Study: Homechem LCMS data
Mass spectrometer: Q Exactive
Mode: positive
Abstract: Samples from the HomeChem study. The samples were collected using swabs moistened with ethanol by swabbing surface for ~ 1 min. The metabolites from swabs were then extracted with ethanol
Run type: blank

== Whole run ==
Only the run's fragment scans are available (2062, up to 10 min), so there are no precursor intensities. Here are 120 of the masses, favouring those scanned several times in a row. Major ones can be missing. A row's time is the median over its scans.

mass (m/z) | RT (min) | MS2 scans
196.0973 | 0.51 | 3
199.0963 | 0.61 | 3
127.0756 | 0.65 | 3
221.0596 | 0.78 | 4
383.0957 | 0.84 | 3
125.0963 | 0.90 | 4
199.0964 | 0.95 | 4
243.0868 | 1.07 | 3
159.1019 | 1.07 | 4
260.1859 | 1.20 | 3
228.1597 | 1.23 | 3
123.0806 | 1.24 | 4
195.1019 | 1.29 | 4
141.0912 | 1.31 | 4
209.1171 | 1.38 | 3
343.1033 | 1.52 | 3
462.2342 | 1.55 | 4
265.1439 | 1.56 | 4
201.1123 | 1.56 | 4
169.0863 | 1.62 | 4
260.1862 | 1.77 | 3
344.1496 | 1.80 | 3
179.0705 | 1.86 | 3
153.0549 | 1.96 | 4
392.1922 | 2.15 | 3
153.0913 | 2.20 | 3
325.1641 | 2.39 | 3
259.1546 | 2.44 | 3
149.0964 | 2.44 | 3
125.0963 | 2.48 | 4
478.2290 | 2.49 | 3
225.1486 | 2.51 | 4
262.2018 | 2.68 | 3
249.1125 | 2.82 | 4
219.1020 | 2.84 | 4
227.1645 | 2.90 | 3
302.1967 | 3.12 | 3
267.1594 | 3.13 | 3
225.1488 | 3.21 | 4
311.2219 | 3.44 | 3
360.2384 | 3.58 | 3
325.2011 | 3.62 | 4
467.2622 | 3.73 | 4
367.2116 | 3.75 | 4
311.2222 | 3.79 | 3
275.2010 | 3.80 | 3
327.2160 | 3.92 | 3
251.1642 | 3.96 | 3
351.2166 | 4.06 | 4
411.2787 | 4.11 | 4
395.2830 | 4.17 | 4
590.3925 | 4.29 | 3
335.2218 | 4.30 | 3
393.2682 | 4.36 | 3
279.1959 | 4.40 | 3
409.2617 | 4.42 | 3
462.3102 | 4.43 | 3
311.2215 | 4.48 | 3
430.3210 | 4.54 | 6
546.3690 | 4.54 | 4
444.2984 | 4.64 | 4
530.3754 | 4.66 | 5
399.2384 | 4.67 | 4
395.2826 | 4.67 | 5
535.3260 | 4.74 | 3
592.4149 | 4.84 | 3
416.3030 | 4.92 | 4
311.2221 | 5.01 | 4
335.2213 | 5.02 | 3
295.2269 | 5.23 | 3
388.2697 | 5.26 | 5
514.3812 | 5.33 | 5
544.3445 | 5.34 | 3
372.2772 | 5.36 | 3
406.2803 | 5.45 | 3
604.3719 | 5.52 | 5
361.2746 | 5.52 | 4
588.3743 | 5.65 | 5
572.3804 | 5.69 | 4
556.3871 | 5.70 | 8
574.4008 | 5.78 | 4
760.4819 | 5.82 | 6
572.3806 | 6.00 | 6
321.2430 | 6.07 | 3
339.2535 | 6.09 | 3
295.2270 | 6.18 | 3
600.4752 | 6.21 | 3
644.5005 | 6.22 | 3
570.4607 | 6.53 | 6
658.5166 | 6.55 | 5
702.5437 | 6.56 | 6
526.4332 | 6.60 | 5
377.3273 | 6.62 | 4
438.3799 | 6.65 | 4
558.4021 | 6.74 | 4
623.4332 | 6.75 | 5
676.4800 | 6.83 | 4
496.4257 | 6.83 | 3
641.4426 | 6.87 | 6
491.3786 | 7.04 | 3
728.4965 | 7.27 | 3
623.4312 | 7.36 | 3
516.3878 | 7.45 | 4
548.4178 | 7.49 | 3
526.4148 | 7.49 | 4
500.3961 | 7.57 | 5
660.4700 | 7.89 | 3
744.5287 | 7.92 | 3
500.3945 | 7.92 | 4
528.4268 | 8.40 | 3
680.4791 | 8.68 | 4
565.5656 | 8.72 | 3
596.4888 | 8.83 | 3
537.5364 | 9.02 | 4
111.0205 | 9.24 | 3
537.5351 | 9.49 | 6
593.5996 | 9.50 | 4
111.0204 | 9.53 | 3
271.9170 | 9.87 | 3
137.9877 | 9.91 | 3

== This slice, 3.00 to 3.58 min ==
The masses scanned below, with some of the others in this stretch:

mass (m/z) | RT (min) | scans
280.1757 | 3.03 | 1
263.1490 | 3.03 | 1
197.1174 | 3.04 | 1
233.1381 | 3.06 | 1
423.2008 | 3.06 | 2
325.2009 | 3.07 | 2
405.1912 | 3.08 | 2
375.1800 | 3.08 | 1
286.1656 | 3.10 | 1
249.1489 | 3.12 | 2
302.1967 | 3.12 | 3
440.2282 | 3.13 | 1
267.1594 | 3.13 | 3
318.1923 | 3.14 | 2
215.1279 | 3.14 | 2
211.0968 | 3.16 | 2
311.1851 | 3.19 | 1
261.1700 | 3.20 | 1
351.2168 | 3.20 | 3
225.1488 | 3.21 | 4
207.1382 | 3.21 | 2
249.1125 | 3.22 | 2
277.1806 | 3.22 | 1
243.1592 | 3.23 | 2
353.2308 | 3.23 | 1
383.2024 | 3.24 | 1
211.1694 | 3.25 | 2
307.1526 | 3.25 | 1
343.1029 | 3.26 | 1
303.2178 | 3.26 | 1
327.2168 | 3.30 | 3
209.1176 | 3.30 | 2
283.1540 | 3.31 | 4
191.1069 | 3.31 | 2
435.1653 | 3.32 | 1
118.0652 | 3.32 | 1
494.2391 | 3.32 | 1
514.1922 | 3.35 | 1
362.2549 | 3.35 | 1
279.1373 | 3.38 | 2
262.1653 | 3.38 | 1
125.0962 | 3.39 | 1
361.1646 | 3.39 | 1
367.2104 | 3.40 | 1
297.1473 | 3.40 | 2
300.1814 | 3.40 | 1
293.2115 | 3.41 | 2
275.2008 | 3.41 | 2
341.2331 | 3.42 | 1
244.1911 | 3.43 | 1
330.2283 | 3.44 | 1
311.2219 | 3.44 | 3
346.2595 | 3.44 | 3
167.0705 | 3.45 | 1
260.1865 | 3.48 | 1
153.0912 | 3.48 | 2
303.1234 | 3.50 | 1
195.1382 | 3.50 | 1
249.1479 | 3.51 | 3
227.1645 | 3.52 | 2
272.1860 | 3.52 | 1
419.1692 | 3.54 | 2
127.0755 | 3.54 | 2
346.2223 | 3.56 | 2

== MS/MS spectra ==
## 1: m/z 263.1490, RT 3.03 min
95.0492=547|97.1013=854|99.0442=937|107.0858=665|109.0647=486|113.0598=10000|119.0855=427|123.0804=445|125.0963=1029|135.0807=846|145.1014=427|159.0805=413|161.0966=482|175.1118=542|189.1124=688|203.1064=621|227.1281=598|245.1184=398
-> Ion C12H23O6+, likely [M+H]+ of C12H22O6; structure open. Estimated probability 0.77.
Peak formulas, by exact mass: 95.0492 C6H7O+; 97.1013 C7H13+; 99.0442 C5H7O2+; 107.0858 C8H11+; 109.0647 C7H9O+; 113.0598 C6H9O2+; 119.0855 C9H11+; 159.0805 C11H11O+; 161.0966 C11H13O+; 189.1124 C9H17O4+ loss of C3H6O2; 227.1281 C12H19O4+ loss of 2 H2O

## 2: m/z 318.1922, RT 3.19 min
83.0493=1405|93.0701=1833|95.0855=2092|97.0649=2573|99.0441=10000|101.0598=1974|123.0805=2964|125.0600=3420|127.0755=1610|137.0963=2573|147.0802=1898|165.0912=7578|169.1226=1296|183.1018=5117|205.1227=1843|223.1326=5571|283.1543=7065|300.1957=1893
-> Ion C15H28NO6+, likely [M+NH4]+ of C15H24O6; structure open. Estimated probability 0.87.
Peak formulas, by exact mass: 83.0493 C5H7O+; 93.0701 C7H9+; 95.0855 C7H11+; 97.0649 C6H9O+; 99.0441 C5H7O2+; 101.0598 C5H9O2+; 125.0600 C7H9O2+; 127.0755 C7H11O2+; 137.0963 C9H13O+; 147.0802 C10H11O+; 165.0912 C10H13O2+; 169.1226 C10H17O2+; 183.1018 C10H15O3+; 205.1227 C13H17O2+; 223.1326 C13H19O3+; 283.1543 C15H23O5+ loss of H2O + NH3

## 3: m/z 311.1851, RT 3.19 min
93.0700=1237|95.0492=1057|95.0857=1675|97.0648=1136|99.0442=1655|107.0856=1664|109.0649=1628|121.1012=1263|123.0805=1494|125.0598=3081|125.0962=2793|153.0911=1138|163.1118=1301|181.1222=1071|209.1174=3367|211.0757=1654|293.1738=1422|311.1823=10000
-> Probably not a sample metabolite as such: calcium adduct ion, CaC11H31N2O5+. Estimated probability 0.59.

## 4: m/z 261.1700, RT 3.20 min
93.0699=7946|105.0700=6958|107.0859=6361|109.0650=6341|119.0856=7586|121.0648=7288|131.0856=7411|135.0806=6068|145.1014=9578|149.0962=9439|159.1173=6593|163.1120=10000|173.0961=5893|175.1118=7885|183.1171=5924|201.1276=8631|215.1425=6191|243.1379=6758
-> Best ion formula, uncertain: C13H25O5+. Estimated probability 0.76.
Peak formulas, by exact mass: 93.0699 C7H9+; 105.0700 C8H9+; 107.0859 C8H11+; 109.0650 C7H9O+; 119.0856 C9H11+; 121.0648 C8H9O+; 131.0856 C10H11+; 159.1173 C12H15+; 163.1120 C11H15O+; 173.0961 C12H13O+; 175.1118 C12H15O+

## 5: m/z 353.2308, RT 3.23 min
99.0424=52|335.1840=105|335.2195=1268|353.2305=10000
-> Best ion formula, uncertain: C18H34NaO5+. Estimated probability 0.88.
Peak formulas, by exact mass: 99.0424 C3H8NaO2+; 335.2195 C18H32NaO4+ loss of H2O; 353.2305 C18H34NaO5+ precursor

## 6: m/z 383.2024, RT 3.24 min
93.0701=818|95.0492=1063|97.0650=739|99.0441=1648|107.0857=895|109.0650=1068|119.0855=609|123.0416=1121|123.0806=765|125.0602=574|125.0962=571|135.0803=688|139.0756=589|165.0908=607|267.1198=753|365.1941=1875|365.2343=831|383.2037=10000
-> Best ion formula, uncertain: C18H32NaO7+. This scan alone may not settle the call. Estimated probability 0.53.
Peak formulas, by exact mass: 93.0701 C7H9+; 95.0492 C6H7O+; 97.0650 C6H9O+; 99.0441 C5H7O2+; 107.0857 C8H11+; 109.0650 C7H9O+; 119.0855 C9H11+; 123.0416 C5H8NaO2+; 125.0602 C7H9O2+; 139.0756 C8H11O2+; 165.0908 C10H13O2+; 267.1198 C12H20NaO5+; 365.1941 C18H30NaO6+ loss of H2O; 383.2037 C18H32NaO7+ precursor

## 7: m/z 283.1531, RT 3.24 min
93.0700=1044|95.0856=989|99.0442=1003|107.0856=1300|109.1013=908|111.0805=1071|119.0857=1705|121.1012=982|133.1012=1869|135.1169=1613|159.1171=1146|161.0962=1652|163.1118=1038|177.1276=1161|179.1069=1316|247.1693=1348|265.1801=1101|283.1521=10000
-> Ranked ion formulas (unconfirmed): C15H23O5+, score 0.75. Assuming C15H23O5+: fragments: 179.1069 C11H15O2+, 177.1276 C12H17O+, 163.1118 C11H15O+, 161.0962 C11H13O+, 159.1171 C12H15+, 135.1169 C10H15+, 119.0857 C9H11+, 111.0805 C7H11O+, 109.1013 C8H13+, 107.0856 C8H11+, 99.0442 C5H7O2+, 95.0856 C7H11+, 93.0700 C7H9+. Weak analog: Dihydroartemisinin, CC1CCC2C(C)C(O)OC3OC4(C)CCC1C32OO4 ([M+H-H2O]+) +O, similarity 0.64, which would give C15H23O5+.

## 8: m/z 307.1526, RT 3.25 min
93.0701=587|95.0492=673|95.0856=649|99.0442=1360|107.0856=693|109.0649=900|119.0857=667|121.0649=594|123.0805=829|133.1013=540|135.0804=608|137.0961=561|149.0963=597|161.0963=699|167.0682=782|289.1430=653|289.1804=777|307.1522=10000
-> Best ion formula, uncertain: C15H24NaO5+. Estimated probability 0.81.
Peak formulas, by exact mass: 93.0701 C7H9+; 95.0492 C6H7O+; 95.0856 C7H11+; 99.0442 C5H7O2+; 107.0856 C8H11+; 109.0649 C7H9O+; 119.0857 C9H11+; 121.0649 C8H9O+; 137.0961 C9H13O+; 161.0963 C11H13O+; 167.0682 C7H12NaO3+; 307.1522 C15H24NaO5+ precursor

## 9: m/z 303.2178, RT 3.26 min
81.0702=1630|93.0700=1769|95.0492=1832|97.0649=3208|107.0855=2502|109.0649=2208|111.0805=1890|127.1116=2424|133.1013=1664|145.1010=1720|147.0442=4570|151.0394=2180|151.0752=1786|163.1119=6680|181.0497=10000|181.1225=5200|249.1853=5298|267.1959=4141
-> Losses from the precursor: 2 H2O to 267.1959, 3 H2O to 249.1853. Fragments with one fitting formula: 111.0805 C7H11O+, 97.0649 C6H9O+, 95.0492 C6H7O+, 93.0700 C7H9+, 81.0702 C6H9+.

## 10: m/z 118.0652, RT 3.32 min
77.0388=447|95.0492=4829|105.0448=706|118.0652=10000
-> Best ion formula, uncertain: C8H8N+.

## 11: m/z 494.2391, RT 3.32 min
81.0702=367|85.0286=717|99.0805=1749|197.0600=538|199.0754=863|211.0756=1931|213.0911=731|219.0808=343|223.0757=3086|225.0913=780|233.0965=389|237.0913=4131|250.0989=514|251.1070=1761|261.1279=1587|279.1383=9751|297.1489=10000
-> [M+NH4]+ of C25H32O9; a weak lead is OCC1OC(OC2CCc3ccc(O)c(c3)-c3cc(ccc3O)CCC(O)C2)C(O)C(O)C1O or something close to it. Estimated probability 0.51.
Peak formulas, by exact mass: 85.0286 C4H5O2+; 99.0805 C6H11O+; 197.0600 C13H9O2+; 199.0754 C13H11O2+; 211.0756 C14H11O2+; 213.0911 C14H13O2+; 223.0757 C15H11O2+; 225.0913 C15H13O2+; 237.0913 C16H13O2+; 251.1070 C17H15O2+; 261.1279 C19H17O+; 297.1489 C19H21O3+
Candidates for C25H32O9 [M+NH4]+, with the chance of each: 26% OCC1OC(OC2CCc3ccc(O)c(c3)-c3cc(ccc3O)CCC(O)C2)C(O)C(O)C1O; 74% other

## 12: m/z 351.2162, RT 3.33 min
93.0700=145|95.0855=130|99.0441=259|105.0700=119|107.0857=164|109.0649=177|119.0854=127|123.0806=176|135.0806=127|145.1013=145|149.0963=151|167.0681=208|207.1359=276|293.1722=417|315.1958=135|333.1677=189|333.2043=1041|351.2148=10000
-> Ion C18H32NaO5+, likely [M+Na]+ of C18H32O5; structure open. This scan alone may not settle the call. Estimated probability 0.92.
Peak formulas, by exact mass: 93.0700 C7H9+; 95.0855 C7H11+; 99.0441 C5H7O2+; 105.0700 C8H9+; 107.0857 C8H11+; 109.0649 C7H9O+; 119.0854 C9H11+; 167.0681 C7H12NaO3+; 207.1359 C11H20NaO2+; 293.1722 C15H26NaO4+ loss of C3H6O; 333.2043 C18H30NaO4+ loss of H2O; 351.2148 C18H32NaO5+ precursor

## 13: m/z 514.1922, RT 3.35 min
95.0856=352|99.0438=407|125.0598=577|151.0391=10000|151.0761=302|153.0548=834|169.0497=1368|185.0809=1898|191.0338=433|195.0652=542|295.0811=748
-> [M+NH4]+ of C23H28O12; a weak lead is COc1cc(C(=O)OCC2OC(Oc3cc(OC)c(OC)c(OC)c3)C(O)C(O)C2O)ccc1O or something close to it. Estimated probability 0.52.
Peak formulas, by exact mass: 99.0438 C5H7O2+; 125.0598 C7H9O2+; 151.0391 C8H7O3+; 153.0548 C8H9O3+; 169.0497 C8H9O4+; 185.0809 C9H13O4+; 191.0338 C10H7O4+; 195.0652 C10H11O4+; 295.0811 C14H15O7+
Candidates for C23H28O12 [M+NH4]+, with the chance of each: 30% COc1cc(C(=O)OCC2OC(Oc3cc(OC)c(OC)c(OC)c3)C(O)C(O)C2O)ccc1O; 70% other

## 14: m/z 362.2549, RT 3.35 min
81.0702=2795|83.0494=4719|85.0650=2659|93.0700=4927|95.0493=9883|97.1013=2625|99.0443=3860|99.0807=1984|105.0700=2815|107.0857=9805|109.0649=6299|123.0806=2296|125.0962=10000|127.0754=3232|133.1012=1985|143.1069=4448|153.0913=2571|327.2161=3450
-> [M+NH4]+ of C18H32O6; a weak lead is delta14-9-PhytoF, CCC(O)C=CC(O)C1CC(O)C(CCCCCCCC(=O)O)O1 or something close to it. Estimated probability 0.62.
Peak formulas, by exact mass: 81.0702 C6H9+; 83.0494 C5H7O+; 85.0650 C5H9O+; 93.0700 C7H9+; 95.0493 C6H7O+; 97.1013 C7H13+; 99.0443 C5H7O2+; 99.0807 C6H11O+; 105.0700 C8H9+; 107.0857 C8H11+; 109.0649 C7H9O+; 127.0754 C7H11O2+; 143.1069 C8H15O2+; 153.0913 C9H13O2+; 327.2161 C18H31O5+ loss of H2O + NH3
Candidates for C18H32O6 [M+NH4]+, with the chance of each: 13% delta14-9-PhytoF, CCC(O)C=CC(O)C1CC(O)C(CCCCCCCC(=O)O)O1; 5% delta10-13-PhytoF, CCC1OC(C(O)C=CC(O)CCCCCCCC(=O)O)CC1O; 4% delta14-10-PhytoF, CCC(O)C=CC1OC(C(O)CCCCCCCC(=O)O)CC1O; 78% other

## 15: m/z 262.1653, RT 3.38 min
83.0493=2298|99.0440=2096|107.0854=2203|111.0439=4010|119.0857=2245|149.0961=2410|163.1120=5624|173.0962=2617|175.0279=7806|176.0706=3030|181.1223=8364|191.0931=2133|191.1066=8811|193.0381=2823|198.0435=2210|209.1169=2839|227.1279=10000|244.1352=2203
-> Best ion formula, uncertain: C12H24NO5+. This scan alone may not settle the call. Estimated probability 0.88.
Peak formulas, by exact mass: 83.0493 C5H7O+; 99.0440 C5H7O2+; 107.0854 C8H11+; 111.0439 C6H7O2+; 119.0857 C9H11+; 163.1120 C11H15O+; 173.0962 C12H13O+; 181.1223 C11H17O2+; 191.1066 C12H15O2+; 209.1169 C12H17O3+ loss of 2 H2O + NH3; 227.1279 C12H19O4+ loss of H2O + NH3

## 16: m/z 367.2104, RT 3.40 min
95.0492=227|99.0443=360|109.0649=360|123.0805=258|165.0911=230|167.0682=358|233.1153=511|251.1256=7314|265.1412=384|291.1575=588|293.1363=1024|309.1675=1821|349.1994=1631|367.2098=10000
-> Elutes with scan 14, and the two masses fit one molecule, C18H32O6, as [M+NH4]+ there and [M+Na]+ here. Going by this scan only: Probably not a sample metabolite as such: magnesium adduct ion, MgC16H36O5Cl+. Estimated probability 0.67.

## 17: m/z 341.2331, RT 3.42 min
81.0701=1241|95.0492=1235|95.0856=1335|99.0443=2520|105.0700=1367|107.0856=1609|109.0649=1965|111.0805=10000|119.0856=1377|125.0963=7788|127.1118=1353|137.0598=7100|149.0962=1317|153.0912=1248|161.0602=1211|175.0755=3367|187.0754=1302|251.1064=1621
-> Level 4: C19H33O5+.
Peak formulas, by exact mass: 81.0701 C6H9+; 95.0492 C6H7O+; 95.0856 C7H11+; 99.0443 C5H7O2+; 105.0700 C8H9+; 107.0856 C8H11+; 109.0649 C7H9O+; 111.0805 C7H11O+; 119.0856 C9H11+; 127.1118 C8H15O+; 137.0598 C8H9O2+; 153.0912 C9H13O2+; 161.0602 C10H9O2+; 175.0755 C11H11O2+; 187.0754 C12H11O2+

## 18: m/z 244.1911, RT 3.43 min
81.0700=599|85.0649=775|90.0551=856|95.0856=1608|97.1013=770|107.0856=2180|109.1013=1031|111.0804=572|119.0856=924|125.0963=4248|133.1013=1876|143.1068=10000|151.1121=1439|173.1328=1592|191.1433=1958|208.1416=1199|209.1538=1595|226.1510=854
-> Ion C13H26NO3+, likely [M+NH4]+ of C13H22O3; structure open. Estimated probability 0.93.
Peak formulas, by exact mass: 81.0700 C6H9+; 85.0649 C5H9O+; 95.0856 C7H11+; 97.1013 C7H13+; 107.0856 C8H11+; 109.1013 C8H13+; 111.0804 C7H11O+; 119.0856 C9H11+; 143.1068 C8H15O2+; 151.1121 C10H15O+; 173.1328 C13H17+; 191.1433 C13H19O+ loss of 2 H2O + NH3; 209.1538 C13H21O2+ loss of H2O + NH3

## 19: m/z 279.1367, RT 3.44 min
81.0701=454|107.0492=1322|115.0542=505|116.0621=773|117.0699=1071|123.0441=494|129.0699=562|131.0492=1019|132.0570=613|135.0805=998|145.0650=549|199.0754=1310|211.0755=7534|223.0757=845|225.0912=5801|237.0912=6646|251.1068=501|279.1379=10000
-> Ion C19H19O2+, likely [M+H]+ of C19H18O2; structure open. Estimated probability 0.79.
Peak formulas, by exact mass: 81.0701 C6H9+; 107.0492 C7H7O+; 115.0542 C9H7+; 116.0621 C9H8+•; 117.0699 C9H9+; 123.0441 C7H7O2+; 129.0699 C10H9+; 131.0492 C9H7O+; 145.0650 C10H9O+; 199.0754 C13H11O2+ loss of C6H8; 211.0755 C14H11O2+ loss of C5H8; 223.0757 C15H11O2+ loss of C4H8; 225.0912 C15H13O2+ loss of C4H6; 237.0912 C16H13O2+ loss of C3H6; 251.1068 C17H15O2+ loss of C2H4; 279.1379 C19H19O2+ precursor
Candidates, with the chance of each: 26% Oc1ccc2cc1Oc1ccc(cc1)CCC=CC=CC2 as [M+H]+; 4% Oc1ccc2cc1Oc1ccc(cc1)CCC=CC(O)CC2 as [M+H-H2O]+; 70% other

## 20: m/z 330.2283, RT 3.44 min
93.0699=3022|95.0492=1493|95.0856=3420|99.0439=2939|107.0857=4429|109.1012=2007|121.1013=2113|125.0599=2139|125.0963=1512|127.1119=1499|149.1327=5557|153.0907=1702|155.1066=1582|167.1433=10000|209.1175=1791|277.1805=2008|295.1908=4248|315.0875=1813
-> Ion C17H32NO5+, likely [M+NH4]+ of C17H28O5; structure open. Estimated probability 0.91.
Peak formulas, by exact mass: 93.0699 C7H9+; 95.0492 C6H7O+; 95.0856 C7H11+; 99.0439 C5H7O2+; 107.0857 C8H11+; 109.1012 C8H13+; 125.0599 C7H9O2+; 127.1119 C8H15O+; 149.1327 C11H17+; 153.0907 C9H13O2+; 155.1066 C9H15O2+; 167.1433 C11H19O+; 277.1805 C17H25O3+ loss of 2 H2O + NH3; 295.1908 C17H27O4+ loss of H2O + NH3

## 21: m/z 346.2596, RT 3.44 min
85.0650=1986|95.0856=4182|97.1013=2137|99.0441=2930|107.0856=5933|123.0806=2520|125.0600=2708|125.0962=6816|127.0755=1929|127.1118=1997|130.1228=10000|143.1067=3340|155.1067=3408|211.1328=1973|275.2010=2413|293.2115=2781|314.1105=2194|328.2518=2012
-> Best ion formula, uncertain: C18H36NO5+. Estimated probability 0.56.
Peak formulas, by exact mass: 85.0650 C5H9O+; 95.0856 C7H11+; 97.1013 C7H13+; 99.0441 C5H7O2+; 107.0856 C8H11+; 125.0600 C7H9O2+; 127.0755 C7H11O2+; 127.1118 C8H15O+; 143.1067 C8H15O2+; 155.1067 C9H15O2+; 275.2010 C18H27O2+; 293.2115 C18H29O3+ loss of 2 H2O + NH3

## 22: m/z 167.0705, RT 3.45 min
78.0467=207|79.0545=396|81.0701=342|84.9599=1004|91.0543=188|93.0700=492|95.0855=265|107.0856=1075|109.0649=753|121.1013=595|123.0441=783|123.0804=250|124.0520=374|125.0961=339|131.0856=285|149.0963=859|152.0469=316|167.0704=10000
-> Ion C9H11O3+, likely [M+H]+ of C9H10O3; structure open. Estimated probability 0.85.
Peak formulas, by exact mass: 78.0467 C6H6+•; 79.0545 C6H7+ loss of C3H4O3; 81.0701 C6H9+ loss of C3H2O3; 91.0543 C7H7+ loss of C2H4O3; 93.0700 C7H9+ loss of C2H2O3; 95.0855 C7H11+ loss of C2O3; 109.0649 C7H9O+ loss of C2H2O2; 123.0441 C7H7O2+ loss of C2H4O; 124.0520 C7H8O2+•; 152.0469 C8H8O3+•; 167.0704 C9H11O3+ precursor

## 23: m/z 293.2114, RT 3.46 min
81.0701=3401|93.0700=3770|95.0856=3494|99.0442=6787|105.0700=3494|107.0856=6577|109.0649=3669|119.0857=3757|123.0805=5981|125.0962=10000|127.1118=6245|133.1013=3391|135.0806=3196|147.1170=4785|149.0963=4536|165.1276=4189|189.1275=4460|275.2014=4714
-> Composition C18H29O3+; not identified further. Estimated probability 1.00.
Peak formulas, by exact mass: 81.0701 C6H9+; 93.0700 C7H9+; 95.0856 C7H11+; 99.0442 C5H7O2+; 105.0700 C8H9+; 107.0856 C8H11+; 109.0649 C7H9O+; 119.0857 C9H11+; 127.1118 C8H15O+; 165.1276 C11H17O+; 189.1275 C13H17O+; 275.2014 C18H27O2+ loss of H2O

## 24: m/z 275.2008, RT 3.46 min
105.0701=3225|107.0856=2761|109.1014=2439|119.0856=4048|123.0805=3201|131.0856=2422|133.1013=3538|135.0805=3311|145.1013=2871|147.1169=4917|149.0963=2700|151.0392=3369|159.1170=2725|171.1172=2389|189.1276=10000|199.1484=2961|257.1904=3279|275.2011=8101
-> Composition C18H27O2+; not identified further. Estimated probability 1.00.
Peak formulas, by exact mass: 105.0701 C8H9+; 107.0856 C8H11+; 109.1014 C8H13+; 119.0856 C9H11+; 131.0856 C10H11+; 159.1170 C12H15+; 171.1172 C13H15+; 189.1276 C13H17O+ loss of C5H10O; 199.1484 C15H19+ loss of C3H8O2; 257.1904 C18H25O+ loss of H2O; 275.2011 C18H27O2+ precursor

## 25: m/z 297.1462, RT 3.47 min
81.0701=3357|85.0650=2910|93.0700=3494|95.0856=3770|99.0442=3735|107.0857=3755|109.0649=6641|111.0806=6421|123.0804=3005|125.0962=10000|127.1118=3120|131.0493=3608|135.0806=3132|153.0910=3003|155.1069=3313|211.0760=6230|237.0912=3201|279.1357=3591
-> Losses from the precursor: H2O to 279.1357. Ranked ion formulas (unconfirmed): C12H26O6P+, score 0.71; C14H21N2O5+, score 0.20. Top candidate: [M+H]+ of C12H25O6P. Assuming C12H26O6P+: fragment formulas: 279.1357 C12H24O5P+, 155.1069 C9H15O2+, 153.0910 C9H13O2+, 131.0493 C9H7O+, 127.1118 C8H15O+, 111.0806 C7H11O+, 109.0649 C7H9O+, 107.0857 C8H11+, 99.0442 C5H7O2+, 95.0856 C7H11+, 93.0700 C7H9+, 85.0650 C5H9O+, 81.0701 C6H9+.

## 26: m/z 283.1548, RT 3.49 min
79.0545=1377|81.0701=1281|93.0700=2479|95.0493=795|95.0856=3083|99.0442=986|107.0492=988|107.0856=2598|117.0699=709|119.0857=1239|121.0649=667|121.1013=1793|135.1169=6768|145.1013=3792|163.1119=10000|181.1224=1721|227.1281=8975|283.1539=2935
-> Composition C15H23O5+; not identified further. Estimated probability 1.00.
Peak formulas, by exact mass: 79.0545 C6H7+; 81.0701 C6H9+; 93.0700 C7H9+; 95.0493 C6H7O+; 95.0856 C7H11+; 99.0442 C5H7O2+; 107.0492 C7H7O+; 107.0856 C8H11+; 117.0699 C9H9+; 119.0857 C9H11+; 121.0649 C8H9O+; 135.1169 C10H15+; 163.1119 C11H15O+; 181.1224 C11H17O2+; 227.1281 C12H19O4+ loss of C3H4O; 283.1539 C15H23O5+ precursor

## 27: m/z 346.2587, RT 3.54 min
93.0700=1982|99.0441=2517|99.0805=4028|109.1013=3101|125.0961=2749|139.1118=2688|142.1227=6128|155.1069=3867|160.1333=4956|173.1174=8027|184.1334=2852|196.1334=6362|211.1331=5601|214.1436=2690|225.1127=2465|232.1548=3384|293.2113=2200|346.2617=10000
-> Ranked ion formulas (unconfirmed): C18H36NO5+, score 0.81. Top candidate: [M+H]+ of C18H35NO5. Assuming C18H36NO5+: assigned ions: 293.2113 C18H29O3+, 232.1548 C11H22NO4+, 214.1436 C11H20NO3+, 184.1334 C10H18NO2+, 173.1174 C9H17O3+, 160.1333 C8H18NO2+, 155.1069 C9H15O2+, 142.1227 C8H16NO+, 139.1118 C9H15O+, 109.1013 C8H13+, 99.0805 C6H11O+, 99.0441 C5H7O2+, 93.0700 C7H9+.

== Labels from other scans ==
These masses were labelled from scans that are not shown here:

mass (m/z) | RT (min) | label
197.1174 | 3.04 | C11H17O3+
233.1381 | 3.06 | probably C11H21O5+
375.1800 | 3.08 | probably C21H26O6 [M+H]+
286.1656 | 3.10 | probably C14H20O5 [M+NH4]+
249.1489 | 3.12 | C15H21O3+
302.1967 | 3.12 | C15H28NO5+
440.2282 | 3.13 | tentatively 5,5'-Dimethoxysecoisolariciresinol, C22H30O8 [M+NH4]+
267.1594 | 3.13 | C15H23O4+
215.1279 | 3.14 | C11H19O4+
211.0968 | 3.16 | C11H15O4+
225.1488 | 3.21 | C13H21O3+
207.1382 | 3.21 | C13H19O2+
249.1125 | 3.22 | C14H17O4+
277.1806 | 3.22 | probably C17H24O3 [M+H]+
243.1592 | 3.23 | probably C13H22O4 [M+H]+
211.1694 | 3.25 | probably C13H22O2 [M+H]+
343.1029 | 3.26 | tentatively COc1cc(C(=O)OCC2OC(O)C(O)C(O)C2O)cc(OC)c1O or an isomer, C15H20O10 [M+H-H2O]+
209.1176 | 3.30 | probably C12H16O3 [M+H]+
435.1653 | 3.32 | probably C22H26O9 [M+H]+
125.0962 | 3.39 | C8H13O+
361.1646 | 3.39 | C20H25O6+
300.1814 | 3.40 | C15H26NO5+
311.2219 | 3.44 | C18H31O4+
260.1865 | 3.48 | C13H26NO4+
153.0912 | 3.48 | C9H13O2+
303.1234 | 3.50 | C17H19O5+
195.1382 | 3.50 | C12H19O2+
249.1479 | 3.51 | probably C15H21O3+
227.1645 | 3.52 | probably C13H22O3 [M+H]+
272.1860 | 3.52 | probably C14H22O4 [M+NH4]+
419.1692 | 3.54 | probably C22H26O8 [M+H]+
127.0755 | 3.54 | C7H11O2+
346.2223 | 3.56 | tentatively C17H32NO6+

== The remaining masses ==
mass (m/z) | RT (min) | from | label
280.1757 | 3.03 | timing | probably [M+NH4]+ of the molecule that gives 263.1490 (C12H22O6)
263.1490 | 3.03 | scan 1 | probably C12H22O6 [M+H]+
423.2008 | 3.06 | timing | probably [M+H]+ of the molecule that gives 440.2282 (tentatively 5,5'-Dimethoxysecoisolariciresinol)
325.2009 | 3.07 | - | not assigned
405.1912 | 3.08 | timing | probably [M+H-H2O]+ of the molecule that gives 440.2282 (tentatively 5,5'-Dimethoxysecoisolariciresinol)
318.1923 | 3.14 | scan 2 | probably C15H24O6 [M+NH4]+
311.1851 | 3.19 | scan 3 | probably a calcium adduct ion
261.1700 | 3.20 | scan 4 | tentatively C13H25O5+
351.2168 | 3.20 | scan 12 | probably C18H32O5 [M+Na]+
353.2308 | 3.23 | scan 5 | tentatively C18H34NaO5+
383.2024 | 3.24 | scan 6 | tentatively C18H32NaO7+
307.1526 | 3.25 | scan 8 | tentatively C15H24NaO5+
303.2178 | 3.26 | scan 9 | not assigned
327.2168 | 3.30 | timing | probably [M+H-H2O]+ of the molecule that gives 362.2549 (tentatively delta14-9-PhytoF or an isomer)
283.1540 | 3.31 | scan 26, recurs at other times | C15H23O5+ (perhaps background, or a peak's tail)
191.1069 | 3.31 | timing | probably [M+H-H2O]+ of the molecule that gives 209.1176 (C12H16O3)
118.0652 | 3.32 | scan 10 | tentatively C8H8N+
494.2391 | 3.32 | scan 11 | tentatively OCC1OC(OC2CCc3ccc(O)c(c3)-c3cc(ccc3O)CCC(O)C2)C(O)C(O)C1O or an isomer, C25H32O9 [M+NH4]+
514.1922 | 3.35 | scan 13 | tentatively COc1cc(C(=O)OCC2OC(Oc3cc(OC)c(OC)c(OC)c3)C(O)C(O)C2O)ccc1O or an isomer, C23H28O12 [M+NH4]+
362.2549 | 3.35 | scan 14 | tentatively delta14-9-PhytoF or an isomer, C18H32O6 [M+NH4]+
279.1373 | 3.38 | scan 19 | probably C19H18O2 [M+H]+
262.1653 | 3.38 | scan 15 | tentatively C12H24NO5+
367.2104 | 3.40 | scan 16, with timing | probably [M+Na]+ of the molecule that gives 362.2549 (tentatively delta14-9-PhytoF or an isomer)
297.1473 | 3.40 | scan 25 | not assigned
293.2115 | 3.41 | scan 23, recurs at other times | C18H29O3+ (perhaps background, or a peak's tail)
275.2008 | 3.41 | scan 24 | C18H27O2+
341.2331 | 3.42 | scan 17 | C19H33O5+
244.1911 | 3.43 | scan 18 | probably C13H22O3 [M+NH4]+
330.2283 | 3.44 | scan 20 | probably C17H28O5 [M+NH4]+
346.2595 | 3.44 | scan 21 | tentatively C18H36NO5+
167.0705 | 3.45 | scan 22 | probably C9H10O3 [M+H]+

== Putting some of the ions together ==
- At 3.03 min, 2 masses probably come from one molecule, C12H22O6: 263.1490 [M+H]+ and 280.1757 [M+NH4]+.
- At 3.13 min, 3 masses probably come from one molecule, tentatively 5,5'-Dimethoxysecoisolariciresinol (C22H30O8): 440.2282 [M+NH4]+, 423.2008 [M+H]+ and 405.1912 [M+H-H2O]+.
- At 3.30 min, 2 masses probably come from one molecule, C12H16O3: 209.1176 [M+H]+ and 191.1069 [M+H-H2O]+.
- At 3.35 min, 3 masses probably come from one molecule, tentatively delta14-9-PhytoF or an isomer (C18H32O6): 362.2549 [M+NH4]+, 367.2104 [M+Na]+ and 327.2168 [M+H-H2O]+.